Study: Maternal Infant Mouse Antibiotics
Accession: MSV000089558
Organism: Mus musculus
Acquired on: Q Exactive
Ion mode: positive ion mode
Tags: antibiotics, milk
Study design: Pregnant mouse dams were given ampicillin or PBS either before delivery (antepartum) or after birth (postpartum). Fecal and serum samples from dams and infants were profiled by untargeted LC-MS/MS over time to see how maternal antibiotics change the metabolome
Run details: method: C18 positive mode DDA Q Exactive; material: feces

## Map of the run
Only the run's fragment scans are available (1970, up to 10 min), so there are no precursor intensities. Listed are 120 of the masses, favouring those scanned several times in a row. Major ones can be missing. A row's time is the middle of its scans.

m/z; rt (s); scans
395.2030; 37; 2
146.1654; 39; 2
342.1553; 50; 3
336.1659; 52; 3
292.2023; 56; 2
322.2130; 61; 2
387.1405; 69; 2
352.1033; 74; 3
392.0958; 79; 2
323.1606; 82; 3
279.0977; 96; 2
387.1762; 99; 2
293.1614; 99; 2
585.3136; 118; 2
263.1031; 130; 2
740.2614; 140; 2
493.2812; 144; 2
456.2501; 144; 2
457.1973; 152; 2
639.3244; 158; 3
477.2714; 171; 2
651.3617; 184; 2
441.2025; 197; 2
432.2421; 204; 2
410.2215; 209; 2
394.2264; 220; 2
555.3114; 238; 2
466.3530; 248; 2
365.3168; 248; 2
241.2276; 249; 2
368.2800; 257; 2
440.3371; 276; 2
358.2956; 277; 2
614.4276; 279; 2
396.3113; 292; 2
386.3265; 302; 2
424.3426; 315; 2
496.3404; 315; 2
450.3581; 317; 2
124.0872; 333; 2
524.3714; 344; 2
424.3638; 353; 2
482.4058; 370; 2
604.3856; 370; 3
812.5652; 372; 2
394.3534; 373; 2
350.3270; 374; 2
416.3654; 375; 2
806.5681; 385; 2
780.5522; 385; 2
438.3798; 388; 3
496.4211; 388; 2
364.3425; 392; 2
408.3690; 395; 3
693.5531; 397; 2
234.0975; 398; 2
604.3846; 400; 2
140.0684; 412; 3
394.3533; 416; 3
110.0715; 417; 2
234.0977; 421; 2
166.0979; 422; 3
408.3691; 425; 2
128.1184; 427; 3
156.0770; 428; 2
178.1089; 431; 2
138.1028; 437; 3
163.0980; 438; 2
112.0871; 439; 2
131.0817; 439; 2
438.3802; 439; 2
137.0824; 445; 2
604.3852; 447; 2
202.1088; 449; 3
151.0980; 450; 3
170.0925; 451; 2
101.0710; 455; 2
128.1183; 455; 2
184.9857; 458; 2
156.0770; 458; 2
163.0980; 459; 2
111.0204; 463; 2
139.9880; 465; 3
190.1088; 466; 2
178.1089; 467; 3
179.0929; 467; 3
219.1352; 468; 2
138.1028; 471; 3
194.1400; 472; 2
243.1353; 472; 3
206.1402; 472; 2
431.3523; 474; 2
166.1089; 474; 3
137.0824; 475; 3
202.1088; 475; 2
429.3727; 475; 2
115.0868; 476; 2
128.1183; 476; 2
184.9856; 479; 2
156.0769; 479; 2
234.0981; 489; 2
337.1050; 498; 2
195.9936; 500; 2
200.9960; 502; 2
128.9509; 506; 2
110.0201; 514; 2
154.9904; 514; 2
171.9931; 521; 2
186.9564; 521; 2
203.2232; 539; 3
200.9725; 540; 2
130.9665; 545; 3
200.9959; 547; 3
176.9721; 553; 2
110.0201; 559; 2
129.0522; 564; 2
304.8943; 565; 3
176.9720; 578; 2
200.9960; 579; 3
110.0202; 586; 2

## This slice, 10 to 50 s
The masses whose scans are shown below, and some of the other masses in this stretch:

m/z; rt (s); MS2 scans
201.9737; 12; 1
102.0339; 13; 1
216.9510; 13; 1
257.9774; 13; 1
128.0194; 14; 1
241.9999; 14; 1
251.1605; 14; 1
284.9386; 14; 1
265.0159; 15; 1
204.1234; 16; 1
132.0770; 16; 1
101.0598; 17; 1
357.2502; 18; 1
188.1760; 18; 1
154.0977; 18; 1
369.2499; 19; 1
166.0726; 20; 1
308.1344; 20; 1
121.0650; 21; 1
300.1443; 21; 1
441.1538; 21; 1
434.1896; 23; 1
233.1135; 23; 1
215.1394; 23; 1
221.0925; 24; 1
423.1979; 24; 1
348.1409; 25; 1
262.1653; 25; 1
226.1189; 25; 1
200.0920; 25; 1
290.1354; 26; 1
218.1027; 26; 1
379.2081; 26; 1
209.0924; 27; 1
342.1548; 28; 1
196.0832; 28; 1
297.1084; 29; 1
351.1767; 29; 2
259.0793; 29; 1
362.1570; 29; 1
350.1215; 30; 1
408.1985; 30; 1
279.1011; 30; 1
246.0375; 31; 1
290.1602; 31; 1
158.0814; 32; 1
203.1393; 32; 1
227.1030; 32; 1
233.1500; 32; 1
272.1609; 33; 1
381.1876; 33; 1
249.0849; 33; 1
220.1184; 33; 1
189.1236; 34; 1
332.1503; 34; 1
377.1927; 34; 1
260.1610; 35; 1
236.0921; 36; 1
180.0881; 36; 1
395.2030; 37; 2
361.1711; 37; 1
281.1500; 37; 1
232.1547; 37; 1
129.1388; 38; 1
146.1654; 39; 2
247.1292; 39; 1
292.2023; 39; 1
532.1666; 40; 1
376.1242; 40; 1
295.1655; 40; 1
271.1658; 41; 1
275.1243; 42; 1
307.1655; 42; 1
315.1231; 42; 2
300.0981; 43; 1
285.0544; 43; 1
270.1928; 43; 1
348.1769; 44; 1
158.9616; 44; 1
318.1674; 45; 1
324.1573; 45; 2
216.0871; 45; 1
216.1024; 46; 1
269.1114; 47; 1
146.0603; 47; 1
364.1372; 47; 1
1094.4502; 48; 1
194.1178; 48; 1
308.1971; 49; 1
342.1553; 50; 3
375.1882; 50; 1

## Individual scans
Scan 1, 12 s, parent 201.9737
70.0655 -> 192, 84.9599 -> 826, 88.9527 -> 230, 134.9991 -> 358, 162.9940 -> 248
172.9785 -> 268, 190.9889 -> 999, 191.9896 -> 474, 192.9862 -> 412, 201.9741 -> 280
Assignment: Likely calcium adduct ion: CaC9H5NCl+. Estimated probability 0.64.

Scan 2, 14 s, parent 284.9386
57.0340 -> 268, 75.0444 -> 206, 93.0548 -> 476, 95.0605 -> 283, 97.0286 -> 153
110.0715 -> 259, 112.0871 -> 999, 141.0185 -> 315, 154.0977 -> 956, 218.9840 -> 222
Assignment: Likely inorganic or metal-containing ion. A better scan would help confirm this. Estimated probability 0.78.

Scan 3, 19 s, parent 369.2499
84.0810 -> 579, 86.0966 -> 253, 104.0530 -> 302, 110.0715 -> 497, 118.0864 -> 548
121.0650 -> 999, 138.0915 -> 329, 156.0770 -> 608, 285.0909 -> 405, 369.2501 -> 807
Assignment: Small ions: 156.0770 C6H10N3O2+, 138.0915 C8H12NO+, 121.0650 C8H9O+, 118.0864 C5H12NO2+, 110.0715 C5H8N3+, 86.0966 C5H12N+, 84.0810 C5H10N+. Often a marker: 110.0715 (histidine immonium), 86.0966 (leucine or isoleucine immonium), 84.0810 (lysine or pipecolate immonium); isomers are possible. Tentative formulas, best first: C18H33N4O4+ 0.38.

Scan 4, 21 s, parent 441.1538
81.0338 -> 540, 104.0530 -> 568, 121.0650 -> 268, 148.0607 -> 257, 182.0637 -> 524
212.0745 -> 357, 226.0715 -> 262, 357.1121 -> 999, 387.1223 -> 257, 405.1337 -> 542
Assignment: Likely formula C16H28N2O10S ([M+H]+, ion C16H29N2O10S+). Estimated probability 0.85.
Peaks: 81.0338 C5H5O+; 104.0530 C4H10NS+; 121.0650 C8H9O+; 148.0607 C5H10NO4+; 182.0637 C9H12NOS+; 212.0745 C10H14NO2S+; 226.0715 C10H12NO5+; 357.1121 C15H21N2O6S+; 387.1223 C16H23N2O7S+ loss of 3 H2O; 405.1337 C16H25N2O8S+ loss of 2 H2O
Possible structures for C16H28N2O10S [M+H]+ (probability): 0.19 CSCCC(NCC(=O)C(O)C(O)C(O)CO)C(=O)NC(CCC(=O)O)C(=O)O (in silico); 0.81 not listed

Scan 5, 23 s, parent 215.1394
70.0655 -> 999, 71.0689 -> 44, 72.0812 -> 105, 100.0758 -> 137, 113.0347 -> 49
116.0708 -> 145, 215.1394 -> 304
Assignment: Likely formula C10H18N2O3 ([M+H]+, ion C10H19N2O3+). Estimated probability 0.96.
Peaks: 70.0655 C4H8N+; 72.0812 C4H10N+; 100.0758 C5H10NO+; 113.0347 C4H5N2O2+; 116.0708 C5H10NO2+ loss of C5H9NO; 215.1394 C10H19N2O3+ (precursor)
Possible structures for C10H18N2O3 [M+H]+ (probability): 0.16 H-Pro-Val-OH, CC(C)C(NC(=O)C1CCCN1)C(=O)O; 0.84 not listed

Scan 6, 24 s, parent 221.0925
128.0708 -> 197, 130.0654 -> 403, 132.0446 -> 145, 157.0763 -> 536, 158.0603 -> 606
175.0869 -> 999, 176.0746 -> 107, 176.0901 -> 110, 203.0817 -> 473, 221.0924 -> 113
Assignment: Likely formula C11H12N2O3 ([M+H]+, ion C11H13N2O3+). Estimated probability 0.97.
Peaks: 128.0708 C6H10NO2+ loss of C5H3NO; 130.0654 C9H8N+ loss of C2H5NO3; 132.0446 C8H6NO+ loss of C3H7NO2; 157.0763 C10H9N2+ loss of CH2O2 + H2O; 158.0603 C10H8NO+ loss of CH5NO2; 175.0869 C10H11N2O+ loss of CH2O2; 203.0817 C11H11N2O2+ loss of H2O; 221.0924 C11H13N2O3+ (precursor)
Possible structures for C11H12N2O3 [M+H]+ (probability): 0.33 Oxindolylalanine, NC(CC1C(=O)Nc2ccccc21)C(=O)O; 0.12 O=C(O)C1CC2(O)c3ccccc3NC2N1; 0.05 O=CC1CC2(O)c3ccccc3NC2(O)N1; 0.50 not listed

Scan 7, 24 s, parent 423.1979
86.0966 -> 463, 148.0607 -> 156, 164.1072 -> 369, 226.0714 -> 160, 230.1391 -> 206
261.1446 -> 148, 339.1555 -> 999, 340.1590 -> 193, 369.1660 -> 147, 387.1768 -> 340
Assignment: Likely formula C17H30N2O10 ([M+H]+, ion C17H31N2O10+). Estimated probability 0.95. Likely class: Carboxylic acids and derivatives.
Peaks: 86.0966 C5H12N+; 148.0607 C5H10NO4+; 164.1072 C10H14NO+; 226.0714 C10H12NO5+; 230.1391 C11H20NO4+; 261.1446 C11H21N2O5+; 339.1555 C16H23N2O6+; 369.1660 C17H25N2O7+ loss of 3 H2O; 387.1768 C17H27N2O8+ loss of 2 H2O
Possible structures for C17H30N2O10 [M+H]+ (probability): 0.14 N-Fructosyl isoleucylglutamate, CCC(C)C(NCC1(O)OCC(O)C(O)C1O)C(=O)NC(CCC(=O)O)C(=O)O; 0.10 CC(C)CC(NCC(=O)C(O)C(O)C(O)CO)C(=O)NC(CCC(=O)O)C(=O)O (in silico); 0.76 not listed

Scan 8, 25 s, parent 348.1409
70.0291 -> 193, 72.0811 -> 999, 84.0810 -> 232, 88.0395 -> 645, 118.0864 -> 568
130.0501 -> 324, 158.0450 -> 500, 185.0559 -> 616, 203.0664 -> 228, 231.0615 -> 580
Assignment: Likely formula C13H21N3O8 ([M+H]+, ion C13H22N3O8+). Estimated probability 0.98.
Peaks: 70.0291 C3H4NO+; 72.0811 C4H10N+; 84.0810 C5H10N+; 88.0395 C3H6NO2+; 118.0864 C5H12NO2+; 130.0501 C5H8NO3+; 158.0450 C6H8NO4+; 185.0559 C7H9N2O4+; 203.0664 C7H11N2O5+; 231.0615 C8H11N2O6+
Possible structures for C13H21N3O8 [M+H]+ (probability): 0.47 Asp-Asp-Val, CC(C)C(NC(=O)C(CC(=O)O)NC(=O)C(N)CC(=O)O)C(=O)O; 0.53 not listed

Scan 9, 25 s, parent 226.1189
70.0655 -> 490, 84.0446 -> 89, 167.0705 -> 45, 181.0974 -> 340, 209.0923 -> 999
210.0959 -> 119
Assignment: Composition C10H16N3O3+; not identified further. Estimated probability 1.00.
Peaks: 70.0655 C4H8N+; 84.0446 C4H6NO+; 167.0705 C9H11O3+ loss of CH5N3; 181.0974 C9H13N2O2+ loss of CH3NO; 209.0923 C10H13N2O3+ loss of NH3

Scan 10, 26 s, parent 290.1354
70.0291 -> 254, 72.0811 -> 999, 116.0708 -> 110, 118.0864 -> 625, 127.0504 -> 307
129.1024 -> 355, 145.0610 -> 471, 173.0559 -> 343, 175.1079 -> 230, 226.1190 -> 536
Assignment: Likely formula C11H19N3O6 ([M+H]+, ion C11H20N3O6+). Estimated probability 0.99.
Peaks: 70.0291 C3H4NO+; 72.0811 C4H10N+; 116.0708 C5H10NO2+; 118.0864 C5H12NO2+; 127.0504 C5H7N2O2+; 129.1024 C6H13N2O+; 145.0610 C5H9N2O3+; 173.0559 C6H9N2O4+; 175.1079 C7H15N2O3+; 226.1190 C10H16N3O3+ loss of CH2O2 + H2O
Possible structures for C11H19N3O6 [M+H]+ (probability): 0.14 Asp-Gly-Val, CC(C)C(NC(=O)CNC(=O)C(N)CC(=O)O)C(=O)O; 0.04 CC(C)C(NC(=O)CNC(=O)CC(N)C(=O)O)C(=O)O (in silico); 0.82 not listed

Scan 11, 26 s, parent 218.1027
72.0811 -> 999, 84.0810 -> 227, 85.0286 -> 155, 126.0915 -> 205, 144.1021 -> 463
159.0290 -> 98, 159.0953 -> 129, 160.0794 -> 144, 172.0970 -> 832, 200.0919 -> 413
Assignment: Likely formula C9H15NO5 ([M+H]+, ion C9H16NO5+). Estimated probability 0.98. Likely class: Carboxylic acids and derivatives.
Peaks: 72.0811 C4H10N+; 84.0810 C5H10N+; 85.0286 C4H5O2+; 126.0915 C7H12NO+ loss of C2H4O4; 144.1021 C7H14NO2+ loss of C2H2O3; 159.0290 C6H7O5+ loss of C3H9N; 172.0970 C8H14NO3+ loss of CH2O2; 200.0919 C9H14NO4+ loss of H2O
Possible structures for C9H15NO5 [M+H]+ (probability): 0.19 2-(3-carboxypropanoylamino)-3-methylbutanoic acid, CC(C)C(NC(=O)CCC(=O)O)C(=O)O; 0.07 2-(2-carboxypropanoylamino)-3-methylbutanoic acid, CC(C(=O)O)C(=O)NC(C(=O)O)C(C)C; 0.74 not listed

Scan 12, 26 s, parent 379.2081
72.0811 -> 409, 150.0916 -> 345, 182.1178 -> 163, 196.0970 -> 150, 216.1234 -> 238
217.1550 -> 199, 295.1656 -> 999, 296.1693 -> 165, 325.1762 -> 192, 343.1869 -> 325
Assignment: Likely formula C16H30N2O8 ([M+H]+, ion C16H31N2O8+). Estimated probability 0.99.
Peaks: 72.0811 C4H10N+; 150.0916 C9H12NO+; 182.1178 C10H16NO2+; 196.0970 C10H14NO3+; 216.1234 C10H18NO4+; 217.1550 C10H21N2O3+; 295.1656 C15H23N2O4+; 325.1762 C16H25N2O5+ loss of 3 H2O; 343.1869 C16H27N2O6+ loss of 2 H2O
Possible structures for C16H30N2O8 [M+H]+ (probability): 0.12 CC(C)C(NC(=O)C(NCC(=O)C(O)C(O)C(O)CO)C(C)C)C(=O)O (in silico); 0.04 CC(C)C(NC(=O)C(NCC1(O)OC(CO)C(O)C1O)C(C)C)C(=O)O (in silico); 0.84 not listed

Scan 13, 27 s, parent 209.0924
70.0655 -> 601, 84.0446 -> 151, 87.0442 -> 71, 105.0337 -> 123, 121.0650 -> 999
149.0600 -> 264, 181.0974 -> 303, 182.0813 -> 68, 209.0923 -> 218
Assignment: Composition C10H13N2O3+; not identified further. Estimated probability 1.00.
Peaks: 70.0655 C4H8N+; 84.0446 C4H6NO+; 87.0442 C4H7O2+; 105.0337 C7H5O+; 121.0650 C8H9O+ loss of C2H4N2O2; 149.0600 C9H9O2+ loss of CH4N2O; 181.0974 C9H13N2O2+ loss of CO; 182.0813 C9H12NO3+ loss of HCN; 209.0923 C10H13N2O3+ (precursor)

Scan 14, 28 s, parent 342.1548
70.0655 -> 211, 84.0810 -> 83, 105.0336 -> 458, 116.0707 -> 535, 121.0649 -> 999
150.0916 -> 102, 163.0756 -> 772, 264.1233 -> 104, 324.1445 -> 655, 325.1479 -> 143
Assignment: Likely formula C16H23NO7 ([M+H]+, ion C16H24NO7+). Estimated probability 0.96.
Peaks: 70.0655 C4H8N+; 84.0810 C5H10N+; 105.0336 C7H5O+; 116.0707 C5H10NO2+; 121.0649 C8H9O+; 150.0916 C9H12NO+; 163.0756 C10H11O2+; 264.1233 C14H18NO4+ loss of C2H6O3; 324.1445 C16H22NO6+ loss of H2O

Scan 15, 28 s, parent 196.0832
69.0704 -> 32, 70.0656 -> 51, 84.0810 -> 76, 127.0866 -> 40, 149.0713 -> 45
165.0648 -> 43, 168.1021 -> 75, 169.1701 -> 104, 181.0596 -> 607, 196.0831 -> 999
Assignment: Likely formula C7H9N5O2 ([M+H]+, ion C7H10N5O2+). A better scan would help confirm this. Estimated probability 0.73.
Peaks: 70.0656 C4H8N+; 84.0810 C5H10N+; 181.0596 C6H7N5O2+•; 196.0831 C7H10N5O2+ (precursor)
Possible structures for C7H9N5O2 [M+H]+ (probability): 0.15 8-Aminotheophylline, Cn1c(=O)c2[nH]c(N)nc2n(C)c1=O; 0.09 6-amino-2-methoxy-7-methyl-9H-purin-8-one, COc1nc(N)c2c(n1)[nH]c(=O)n2C; 0.05 2-amino-6-methoxy-9-methyl-7H-purin-8-one, COc1nc(N)nc2c1[nH]c(=O)n2C; 0.03 5,7-dimethoxy-[1,2,4]triazolo[1,5-a]pyrimidin-2-amine, COc1cc(OC)n2nc(N)nc2n1; 0.68 not listed

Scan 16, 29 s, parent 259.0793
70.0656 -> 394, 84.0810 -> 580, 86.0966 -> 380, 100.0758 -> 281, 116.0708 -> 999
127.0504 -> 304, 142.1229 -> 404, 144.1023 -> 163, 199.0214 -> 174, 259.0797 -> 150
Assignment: Small ions: 127.0504 C5H7N2O2+, 116.0708 C5H10NO2+, 100.0758 C5H10NO+, 84.0810 C5H10N+, 70.0656 C4H8N+. Often a marker: 84.0810 (lysine or pipecolate immonium), 70.0656 (proline immonium); isomers are possible.

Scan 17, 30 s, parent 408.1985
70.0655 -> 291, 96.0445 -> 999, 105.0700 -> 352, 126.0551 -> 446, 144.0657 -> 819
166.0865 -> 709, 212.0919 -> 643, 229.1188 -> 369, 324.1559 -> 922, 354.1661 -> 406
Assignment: Likely formula C16H29N3O9 ([M+H]+, ion C16H30N3O9+). Estimated probability 0.95.
Peaks: 70.0655 C4H8N+; 96.0445 C5H6NO+; 105.0700 C8H9+; 126.0551 C6H8NO2+; 144.0657 C6H10NO3+; 166.0865 C9H12NO2+; 212.0919 C10H14NO4+; 229.1188 C10H17N2O4+; 324.1559 C15H22N3O5+; 354.1661 C16H24N3O6+ loss of 3 H2O

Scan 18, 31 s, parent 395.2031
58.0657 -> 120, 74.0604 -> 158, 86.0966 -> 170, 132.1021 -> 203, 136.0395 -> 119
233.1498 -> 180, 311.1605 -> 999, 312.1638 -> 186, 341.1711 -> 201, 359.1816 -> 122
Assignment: Likely formula C16H30N2O9 ([M+H]+, ion C16H31N2O9+). Estimated probability 0.87.
Peaks: 58.0657 C3H8N+; 74.0604 C3H8NO+; 86.0966 C5H12N+; 132.1021 C6H14NO2+; 136.0395 C7H6NO2+; 233.1498 C10H21N2O4+; 311.1605 C15H23N2O5+; 341.1711 C16H25N2O6+ loss of 3 H2O; 359.1816 C16H27N2O7+ loss of 2 H2O

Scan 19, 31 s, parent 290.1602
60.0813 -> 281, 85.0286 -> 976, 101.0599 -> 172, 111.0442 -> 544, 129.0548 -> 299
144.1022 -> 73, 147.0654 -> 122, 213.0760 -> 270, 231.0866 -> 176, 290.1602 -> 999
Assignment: Lipid CAR 6:1;O2 (C13H23NO6, [M+H]+), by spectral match.
Peaks: 60.0813 C3H10N+; 85.0286 C4H5O2+; 101.0599 C5H9O2+; 111.0442 C6H7O2+; 129.0548 C6H9O3+; 144.1022 C7H14NO2+; 213.0760 C10H13O5+; 231.0866 C10H15O6+ loss of C3H9N; 290.1602 C13H24NO6+ (precursor)

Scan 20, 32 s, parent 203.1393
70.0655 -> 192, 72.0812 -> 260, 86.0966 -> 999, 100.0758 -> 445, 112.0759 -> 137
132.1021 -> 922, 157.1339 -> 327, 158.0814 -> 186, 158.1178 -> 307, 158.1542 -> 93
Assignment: Composition C9H19N2O3+; not identified further. Estimated probability 1.00. Likely class: Carboxylic acids and derivatives.
Peaks: 70.0655 C4H8N+; 72.0812 C4H10N+; 86.0966 C5H12N+; 100.0758 C5H10NO+; 112.0759 C6H10NO+ loss of C3H9NO2; 132.1021 C6H14NO2+ loss of C3H5NO; 157.1339 C8H17N2O+ loss of CH2O2; 158.0814 C7H12NO3+ loss of C2H7N; 158.1178 C8H16NO2+ loss of CH3NO

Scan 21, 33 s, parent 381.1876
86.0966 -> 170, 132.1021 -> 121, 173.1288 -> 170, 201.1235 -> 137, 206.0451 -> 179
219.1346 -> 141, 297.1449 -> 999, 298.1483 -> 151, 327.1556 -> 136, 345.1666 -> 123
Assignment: Likely formula C15H28N2O9 ([M+H]+, ion C15H29N2O9+). Estimated probability 0.74.
Peaks: 86.0966 C5H12N+; 132.1021 C6H14NO2+; 173.1288 C8H17N2O2+; 201.1235 C9H17N2O3+; 206.0451 C10H8NO4+; 219.1346 C9H19N2O4+; 297.1449 C14H21N2O5+; 327.1556 C15H23N2O6+ loss of 3 H2O; 345.1666 C15H25N2O7+ loss of 2 H2O

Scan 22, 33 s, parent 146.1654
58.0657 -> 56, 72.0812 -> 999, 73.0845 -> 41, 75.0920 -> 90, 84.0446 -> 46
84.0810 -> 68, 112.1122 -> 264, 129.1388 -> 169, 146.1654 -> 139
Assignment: [M+H]+, C7H19N3, NCCCCNCCCN, spermidine [level 2].
Peaks: 58.0657 C3H8N+ loss of C4H12N2; 72.0812 C4H10N+ from *CCCCN; 75.0920 C3H11N2+ loss of C4H9N; 129.1388 C7H17N2+ loss of NH3; 146.1654 C7H20N3+ (precursor)

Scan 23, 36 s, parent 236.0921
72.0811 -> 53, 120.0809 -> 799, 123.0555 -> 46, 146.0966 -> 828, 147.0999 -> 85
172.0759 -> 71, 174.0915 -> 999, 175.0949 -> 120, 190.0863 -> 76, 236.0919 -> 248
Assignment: Likely formula C12H13NO4 ([M+H]+, ion C12H14NO4+). Estimated probability 0.96.
Peaks: 72.0811 C4H10N+; 120.0809 C8H10N+; 146.0966 C10H12N+ loss of C2H2O4; 172.0759 C11H10NO+ loss of CH2O2 + H2O; 174.0915 C11H12NO+ loss of CH2O3; 190.0863 C11H12NO2+ loss of CH2O2; 236.0919 C12H14NO4+ (precursor)
Possible structures for C12H13NO4 [M+H]+ (probability): 0.14 2-(2-oxopropanoylamino)-3-phenylpropanoic acid, CC(=O)C(=O)NC(Cc1ccccc1)C(=O)O; 0.05 2-(ethenoxycarbonylamino)-3-phenylpropanoic acid, C=COC(=O)NC(Cc1ccccc1)C(=O)O; 0.81 not listed

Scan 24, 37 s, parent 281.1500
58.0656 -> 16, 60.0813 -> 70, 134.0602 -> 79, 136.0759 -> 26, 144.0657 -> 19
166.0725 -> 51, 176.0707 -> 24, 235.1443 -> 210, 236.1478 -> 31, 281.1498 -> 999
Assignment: Tentative composition C14H21N2O4+. Estimated probability 0.90.
Peaks: 58.0656 C3H8N+; 60.0813 C3H10N+; 134.0602 C8H8NO+; 136.0759 C8H10NO+; 144.0657 C6H10NO3+; 176.0707 C10H10NO2+; 235.1443 C13H19N2O2+ loss of CH2O2; 281.1498 C14H21N2O4+ (precursor)

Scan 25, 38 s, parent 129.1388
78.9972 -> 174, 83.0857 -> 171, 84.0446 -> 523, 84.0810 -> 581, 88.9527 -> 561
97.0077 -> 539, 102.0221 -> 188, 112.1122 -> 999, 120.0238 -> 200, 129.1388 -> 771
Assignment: Comes out with scan 22, and the two masses fit one molecule, C7H19N3, as [M+H]+ there and [M+H-NH3]+ here. So this ion is probably C7H17N2+.

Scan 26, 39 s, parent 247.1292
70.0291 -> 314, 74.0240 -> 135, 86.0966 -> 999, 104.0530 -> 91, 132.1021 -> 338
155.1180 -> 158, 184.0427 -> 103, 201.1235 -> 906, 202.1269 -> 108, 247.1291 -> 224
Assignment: Likely formula C10H18N2O5 ([M+H]+, ion C10H19N2O5+). Estimated probability 0.96.
Peaks: 70.0291 C3H4NO+; 74.0240 C2H4NO2+; 86.0966 C5H12N+; 132.1021 C6H14NO2+; 155.1180 C8H15N2O+ loss of C2H4O4; 201.1235 C9H17N2O3+ loss of CH2O2; 247.1291 C10H19N2O5+ (precursor)
Possible structures for C10H18N2O5 [M+H]+ (probability): 0.43 beta-Aspartylleucine, CC(C)CC(NC(=O)CC(N)C(=O)O)C(=O)O; 0.03 Asp-Ile, CCC(C)C(NC(=O)C(N)CC(=O)O)C(=O)O; 0.54 not listed

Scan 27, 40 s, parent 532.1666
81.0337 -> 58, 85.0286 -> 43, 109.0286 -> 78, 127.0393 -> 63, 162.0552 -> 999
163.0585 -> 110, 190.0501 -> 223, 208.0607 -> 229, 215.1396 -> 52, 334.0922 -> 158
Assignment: Likely formula C22H29NO14 ([M+H]+, ion C22H30NO14+). Estimated probability 0.93.
Peaks: 81.0337 C5H5O+; 85.0286 C4H5O2+; 109.0286 C6H5O2+; 127.0393 C6H7O3+; 162.0552 C9H8NO2+; 190.0501 C10H8NO3+; 208.0607 C10H10NO4+; 334.0922 C16H16NO7+

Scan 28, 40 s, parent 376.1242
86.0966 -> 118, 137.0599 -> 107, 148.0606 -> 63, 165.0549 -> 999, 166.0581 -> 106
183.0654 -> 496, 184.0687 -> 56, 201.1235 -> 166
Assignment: Likely formula C15H18O10 ([M+NH4]+, ion C15H22NO10+). Estimated probability 0.97.
Peaks: 137.0599 C8H9O2+; 165.0549 C9H9O3+; 183.0654 C9H11O4+
Possible structures for C15H18O10 [M+NH4]+ (probability): 0.08 O=C(O)CCc1cc(O)cc(OC2OC(C(=O)O)C(O)C(O)C2O)c1; 0.03 O=C(CCc1cc(O)cc(O)c1)OC1OC(C(=O)O)C(O)C(O)C1O (in silico); 0.89 not listed

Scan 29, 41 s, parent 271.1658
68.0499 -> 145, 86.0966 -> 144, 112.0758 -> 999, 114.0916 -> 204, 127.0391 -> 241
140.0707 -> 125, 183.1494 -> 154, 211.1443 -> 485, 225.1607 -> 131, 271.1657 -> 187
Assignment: Likely formula C13H22N2O4 ([M+H]+, ion C13H23N2O4+). Estimated probability 0.94.
Peaks: 68.0499 C4H6N+; 86.0966 C5H12N+; 112.0758 C6H10NO+; 114.0916 C6H12NO+; 127.0391 C6H7O3+; 140.0707 C7H10NO2+; 183.1494 C10H19N2O+ loss of C3H4O3; 211.1443 C11H19N2O2+ loss of C2H4O2; 225.1607 C12H21N2O2+ loss of CH2O2; 271.1657 C13H23N2O4+ (precursor)

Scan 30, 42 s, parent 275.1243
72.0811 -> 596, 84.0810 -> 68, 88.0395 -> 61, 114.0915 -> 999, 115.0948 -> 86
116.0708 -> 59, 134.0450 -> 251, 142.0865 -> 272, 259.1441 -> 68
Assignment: Likely formula C11H18N2O6 ([M+H]+, ion C11H19N2O6+). Estimated probability 0.98.
Peaks: 72.0811 C4H10N+; 84.0810 C5H10N+; 88.0395 C3H6NO2+; 114.0915 C6H12NO+; 116.0708 C5H10NO2+; 134.0450 C4H8NO4+; 142.0865 C7H12NO2+

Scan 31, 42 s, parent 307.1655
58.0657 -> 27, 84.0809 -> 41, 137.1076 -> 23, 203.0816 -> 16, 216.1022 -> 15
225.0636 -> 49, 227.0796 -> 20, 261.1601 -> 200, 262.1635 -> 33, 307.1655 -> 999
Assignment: Composition C16H23N2O4+; not identified further. Estimated probability 0.98.
Peaks: 58.0657 C3H8N+; 84.0809 C5H10N+; 137.1076 C8H13N2+; 203.0816 C11H11N2O2+; 216.1022 C13H14NO2+ loss of C3H9NO2; 261.1601 C15H21N2O2+ loss of CH2O2; 307.1655 C16H23N2O4+ (precursor)

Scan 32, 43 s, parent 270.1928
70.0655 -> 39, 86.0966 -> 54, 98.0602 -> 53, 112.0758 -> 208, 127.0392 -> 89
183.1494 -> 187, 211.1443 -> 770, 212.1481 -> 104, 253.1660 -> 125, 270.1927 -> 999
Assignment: Tentatively cyclo(L-Leu-Arg), CC(C)CC1NC(=O)C(CCCNC(=N)N)NC1=O or a related isomer (C12H23N5O2, [M+H]+). Estimated probability 0.50.
Peaks: 70.0655 C4H8N+; 86.0966 C5H12N+; 98.0602 C5H8NO+; 112.0758 C6H10NO+; 183.1494 C10H19N2O+ loss of C2H5N3O; 211.1443 C11H19N2O2+ loss of CH5N3; 253.1660 C12H21N4O2+ loss of NH3; 270.1927 C12H24N5O2+ (precursor)
Possible structures for C12H23N5O2 [M+H]+ (probability): 0.36 cyclo(L-Leu-Arg), CC(C)CC1NC(=O)C(CCCNC(=N)N)NC1=O; 0.08 CCC(C)C1NC(=O)C(CCCNC(=N)N)NC1=O (in silico); 0.56 not listed

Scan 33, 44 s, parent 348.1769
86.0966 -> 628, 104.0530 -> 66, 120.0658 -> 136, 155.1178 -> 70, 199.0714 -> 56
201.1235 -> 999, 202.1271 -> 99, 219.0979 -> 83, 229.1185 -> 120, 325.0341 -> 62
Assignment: Likely formula C14H25N3O7 ([M+H]+, ion C14H26N3O7+). Estimated probability 0.97.
Peaks: 86.0966 C5H12N+; 120.0658 C4H10NO3+; 155.1178 C8H15N2O+; 199.0714 C8H11N2O4+; 201.1235 C9H17N2O3+; 219.0979 C8H15N2O5+; 229.1185 C10H17N2O4+
Possible structures for C14H25N3O7 [M+H]+ (probability): 0.20 Asp-Leu-Thr, CC(C)CC(NC(=O)C(N)CC(=O)O)C(=O)NC(C(=O)O)C(C)O; 0.13 Asp-Ile-Thr, CCC(C)C(NC(=O)C(N)CC(=O)O)C(=O)NC(C(=O)O)C(C)O; 0.67 not listed

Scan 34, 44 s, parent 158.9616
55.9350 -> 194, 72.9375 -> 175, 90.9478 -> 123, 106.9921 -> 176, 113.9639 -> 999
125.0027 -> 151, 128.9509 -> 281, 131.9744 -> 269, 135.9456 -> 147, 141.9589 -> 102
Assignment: Likely salt cluster ion. Estimated probability 0.80.

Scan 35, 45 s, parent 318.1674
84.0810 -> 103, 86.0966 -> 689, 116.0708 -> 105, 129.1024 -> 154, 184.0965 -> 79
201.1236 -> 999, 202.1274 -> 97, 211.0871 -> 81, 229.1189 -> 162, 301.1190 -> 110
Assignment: Likely formula C13H23N3O6 ([M+H]+, ion C13H24N3O6+). Estimated probability 0.97.
Peaks: 84.0810 C5H10N+; 86.0966 C5H12N+; 116.0708 C5H10NO2+; 129.1024 C6H13N2O+; 184.0965 C9H14NO3+; 201.1236 C9H17N2O3+; 229.1189 C10H17N2O4+ loss of C3H7NO2
Possible structures for C13H23N3O6 [M+H]+ (probability): 0.16 Asp-Ile-Ala, CCC(C)C(NC(=O)C(N)CC(=O)O)C(=O)NC(C)C(=O)O; 0.09 Leu-Asp-Ala, CC(C)CC(N)C(=O)NC(CC(=O)O)C(=O)NC(C)C(=O)O; 0.07 Asp-Leu-Ala, CC(C)CC(NC(=O)C(N)CC(=O)O)C(=O)NC(C)C(=O)O; 0.04 Ile-Asp-Ala, CCC(C)C(N)C(=O)NC(CC(=O)O)C(=O)NC(C)C(=O)O; 0.64 not listed

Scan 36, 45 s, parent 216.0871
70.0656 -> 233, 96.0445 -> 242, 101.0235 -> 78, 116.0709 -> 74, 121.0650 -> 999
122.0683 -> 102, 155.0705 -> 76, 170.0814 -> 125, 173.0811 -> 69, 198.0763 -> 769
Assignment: [M+H]+ of C9H13NO5, probably Succinyl-L-proline, O=C(O)CCC(=O)N1CCCC1C(=O)O. Estimated probability 0.86. Likely class: Carboxylic acids and derivatives.
Peaks: 70.0656 C4H8N+ pyrrolinium (proline/pyrrolidine immonium); 96.0445 C5H6NO+; 101.0235 C4H5O3+ from *C(=O)CCC(=O)O; 116.0709 C5H10NO2+ from *N1CCCC1C(=O)O; 121.0650 C8H9O+ loss of CH5NO4; 155.0705 C8H11O3+ loss of CH3NO2; 170.0814 C8H12NO3+ loss of CH2O2; 173.0811 C8H13O4+ loss of HNCO; 198.0763 C9H12NO4+ loss of H2O
Possible structures for C9H13NO5 [M+H]+ (probability): 0.86 Succinyl-L-proline, O=C(O)CCC(=O)N1CCCC1C(=O)O; 0.14 not listed

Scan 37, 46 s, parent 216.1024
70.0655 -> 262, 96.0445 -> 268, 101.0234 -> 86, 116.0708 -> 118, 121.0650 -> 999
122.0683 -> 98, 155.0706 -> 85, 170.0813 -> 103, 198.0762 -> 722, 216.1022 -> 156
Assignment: Likely formula C13H13NO2 ([M+H]+, ion C13H14NO2+). Estimated probability 0.75.
Peaks: 70.0655 C4H8N+; 96.0445 C5H6NO+; 116.0708 C5H10NO2+; 121.0650 C8H9O+ loss of C5H5NO; 216.1022 C13H14NO2+ (precursor)
Possible structures for C13H14NO2 [M]+ (probability): 0.19 Oc1ccc(CC[n+]2cccc(O)c2)cc1 (in silico); 0.81 not listed

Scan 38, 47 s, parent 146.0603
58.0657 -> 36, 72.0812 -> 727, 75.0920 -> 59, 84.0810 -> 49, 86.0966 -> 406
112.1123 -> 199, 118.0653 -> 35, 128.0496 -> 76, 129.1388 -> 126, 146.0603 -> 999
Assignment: Tentative composition C9H8NO+. Some main peaks are unassigned, so the spectrum may be mixed.

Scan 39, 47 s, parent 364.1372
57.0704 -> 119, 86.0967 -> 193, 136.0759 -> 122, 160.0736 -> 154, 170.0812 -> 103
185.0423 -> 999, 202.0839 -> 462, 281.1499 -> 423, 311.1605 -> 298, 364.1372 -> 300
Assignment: Likely formula C16H23NO7 ([M+Na]+, ion C16H23NNaO7+). Another ion of the same compound would help confirm this. Estimated probability 0.90.
Peaks: 57.0704 C4H9+; 86.0967 C5H12N+; 136.0759 C8H10NO+; 160.0736 C8H11NNaO+; 170.0812 C8H12NO3+; 185.0423 C6H10NaO5+; 202.0839 C10H13NNaO2+; 364.1372 C16H23NNaO7+ (precursor)

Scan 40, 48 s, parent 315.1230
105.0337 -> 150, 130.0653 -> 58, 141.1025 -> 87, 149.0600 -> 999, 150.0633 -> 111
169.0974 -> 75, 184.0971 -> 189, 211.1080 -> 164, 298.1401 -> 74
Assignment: Tentatively Diethylene glycol dibenzoate, O=C(OCCOCCOC(=O)c1ccccc1)c1ccccc1 (C18H18O5, [M+H]+). A better scan would help confirm this. Estimated probability 0.56.
Peaks: 105.0337 C7H5O+; 149.0600 C9H9O2+
Possible structures for C18H18O5 [M+H]+ (probability): 0.56 Diethylene glycol dibenzoate, O=C(OCCOCCOC(=O)c1ccccc1)c1ccccc1; 0.44 not listed

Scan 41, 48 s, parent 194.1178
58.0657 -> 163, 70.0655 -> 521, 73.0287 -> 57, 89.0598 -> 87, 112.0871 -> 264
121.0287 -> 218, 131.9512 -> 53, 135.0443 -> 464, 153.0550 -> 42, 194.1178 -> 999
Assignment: Likely formula C11H15NO2 ([M+H]+, ion C11H16NO2+). Estimated probability 0.85.
Peaks: 58.0657 C3H8N+; 70.0655 C4H8N+; 73.0287 C3H5O2+; 121.0287 C7H5O2+ loss of C4H11N; 135.0443 C8H7O2+ loss of C3H9N; 194.1178 C11H16NO2+ (precursor)

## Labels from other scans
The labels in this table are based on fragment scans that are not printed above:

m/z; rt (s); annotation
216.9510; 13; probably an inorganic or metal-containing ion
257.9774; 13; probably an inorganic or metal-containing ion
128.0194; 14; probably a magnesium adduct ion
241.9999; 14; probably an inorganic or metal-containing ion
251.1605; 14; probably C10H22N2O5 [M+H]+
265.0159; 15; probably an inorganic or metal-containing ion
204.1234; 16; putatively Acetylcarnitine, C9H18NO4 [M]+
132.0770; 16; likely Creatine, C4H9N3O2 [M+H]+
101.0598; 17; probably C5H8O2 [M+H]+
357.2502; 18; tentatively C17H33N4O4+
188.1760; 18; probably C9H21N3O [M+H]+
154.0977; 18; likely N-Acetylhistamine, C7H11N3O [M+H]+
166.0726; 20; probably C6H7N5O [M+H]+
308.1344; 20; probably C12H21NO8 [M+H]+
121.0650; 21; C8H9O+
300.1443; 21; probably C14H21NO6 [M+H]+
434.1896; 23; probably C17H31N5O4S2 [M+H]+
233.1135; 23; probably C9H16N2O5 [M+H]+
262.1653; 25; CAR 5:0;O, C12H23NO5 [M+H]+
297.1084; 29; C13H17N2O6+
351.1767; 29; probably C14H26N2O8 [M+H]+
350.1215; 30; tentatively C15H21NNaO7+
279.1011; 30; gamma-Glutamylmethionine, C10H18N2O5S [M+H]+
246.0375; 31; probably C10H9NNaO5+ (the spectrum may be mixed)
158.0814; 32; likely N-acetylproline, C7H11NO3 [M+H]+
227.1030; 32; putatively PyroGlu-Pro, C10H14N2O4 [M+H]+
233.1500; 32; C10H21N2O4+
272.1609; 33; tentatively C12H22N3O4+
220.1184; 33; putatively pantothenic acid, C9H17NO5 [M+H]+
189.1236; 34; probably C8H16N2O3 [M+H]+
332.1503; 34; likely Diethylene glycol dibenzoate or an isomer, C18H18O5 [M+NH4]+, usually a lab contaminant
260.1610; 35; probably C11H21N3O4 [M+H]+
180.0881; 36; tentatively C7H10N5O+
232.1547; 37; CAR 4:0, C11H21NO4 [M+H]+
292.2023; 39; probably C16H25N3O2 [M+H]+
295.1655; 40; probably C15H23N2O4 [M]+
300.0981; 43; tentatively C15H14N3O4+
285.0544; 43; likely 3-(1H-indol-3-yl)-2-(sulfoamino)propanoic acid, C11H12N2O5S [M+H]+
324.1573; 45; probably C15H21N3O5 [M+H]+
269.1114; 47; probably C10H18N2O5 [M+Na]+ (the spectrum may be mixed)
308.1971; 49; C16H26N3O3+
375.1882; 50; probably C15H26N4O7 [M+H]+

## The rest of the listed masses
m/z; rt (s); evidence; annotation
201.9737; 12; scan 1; probably a calcium adduct ion
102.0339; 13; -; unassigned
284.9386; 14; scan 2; probably an inorganic or metal-containing ion
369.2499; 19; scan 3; unassigned
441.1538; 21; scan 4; probably C16H28N2O10S [M+H]+
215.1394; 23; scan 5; probably C10H18N2O3 [M+H]+
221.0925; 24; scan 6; probably C11H12N2O3 [M+H]+
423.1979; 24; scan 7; probably C17H30N2O10 [M+H]+
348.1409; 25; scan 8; probably C13H21N3O8 [M+H]+
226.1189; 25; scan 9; C10H16N3O3+
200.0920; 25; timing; probably [M+H-H2O]+ of the molecule that gives 218.1027 (C9H15NO5)
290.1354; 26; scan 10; probably C11H19N3O6 [M+H]+
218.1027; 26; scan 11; probably C9H15NO5 [M+H]+
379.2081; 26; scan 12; probably C16H30N2O8 [M+H]+
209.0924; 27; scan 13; C10H13N2O3+
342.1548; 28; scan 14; probably C16H23NO7 [M+H]+
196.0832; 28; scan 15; probably C7H9N5O2 [M+H]+
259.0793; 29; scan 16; unassigned
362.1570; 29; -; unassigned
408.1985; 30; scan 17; probably C16H29N3O9 [M+H]+
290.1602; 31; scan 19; putatively CAR 6:1;O2, C13H23NO6 [M+H]+
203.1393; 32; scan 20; C9H19N2O3+
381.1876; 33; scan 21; probably C15H28N2O9 [M+H]+
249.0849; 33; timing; probably [M+Na]+ of the molecule that gives 227.1030 (putatively PyroGlu-Pro)
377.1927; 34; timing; probably [M+H-H2O]+ of the molecule that gives 395.2030 (C16H30N2O9)
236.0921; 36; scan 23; probably C12H13NO4 [M+H]+
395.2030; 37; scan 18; probably C16H30N2O9 [M+H]+
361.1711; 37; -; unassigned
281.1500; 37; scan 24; tentatively C14H21N2O4+
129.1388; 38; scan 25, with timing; probably [M+H-NH3]+ of the molecule that gives 146.1654 (putatively spermidine)
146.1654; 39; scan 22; putatively spermidine, C7H19N3 [M+H]+
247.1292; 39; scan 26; probably C10H18N2O5 [M+H]+
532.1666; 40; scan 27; probably C22H29NO14 [M+H]+
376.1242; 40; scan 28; probably C15H18O10 [M+NH4]+
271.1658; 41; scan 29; probably C13H22N2O4 [M+H]+
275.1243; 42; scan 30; probably C11H18N2O6 [M+H]+
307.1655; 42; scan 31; C16H23N2O4+
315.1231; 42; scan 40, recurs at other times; tentatively Diethylene glycol dibenzoate, C18H18O5 [M+H]+, usually a lab contaminant (perhaps background, or a peak's tail)
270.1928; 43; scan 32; tentatively cyclo(L-Leu-Arg) or an isomer, C12H23N5O2 [M+H]+
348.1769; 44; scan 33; probably C14H25N3O7 [M+H]+
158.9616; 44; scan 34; probably a salt cluster ion
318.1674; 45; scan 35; probably C13H23N3O6 [M+H]+
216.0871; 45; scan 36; likely Succinyl-L-proline, C9H13NO5 [M+H]+
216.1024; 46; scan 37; probably C13H13NO2 [M+H]+
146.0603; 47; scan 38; tentatively C9H8NO+ (the spectrum may be mixed)
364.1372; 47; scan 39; probably C16H23NO7 [M+Na]+
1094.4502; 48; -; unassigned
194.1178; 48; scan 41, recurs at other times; probably C11H15NO2 [M+H]+ (perhaps background, or a peak's tail)
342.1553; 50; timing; probably [M+H]+ of the molecule that gives 364.1372 (C16H23NO7)

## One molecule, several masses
- At 26 s, 2 masses probably come from one molecule, C9H15NO5: 218.1027 [M+H]+ and 200.0920 [M+H-H2O]+.
- At 32 s, 2 masses probably come from one molecule, putatively PyroGlu-Pro (C10H14N2O4): 227.1030 [M+H]+ and 249.0849 [M+Na]+.
- At 37 s, 2 masses probably come from one molecule, C16H30N2O9: 395.2030 [M+H]+ and 377.1927 [M+H-H2O]+.
- At 39 s, 2 masses probably come from one molecule, putatively spermidine (C7H19N3): 146.1654 [M+H]+ and 129.1388 [M+H-NH3]+.
- At 47 s, 2 masses probably come from one molecule, C16H23NO7: 364.1372 [M+Na]+ and 342.1553 [M+H]+.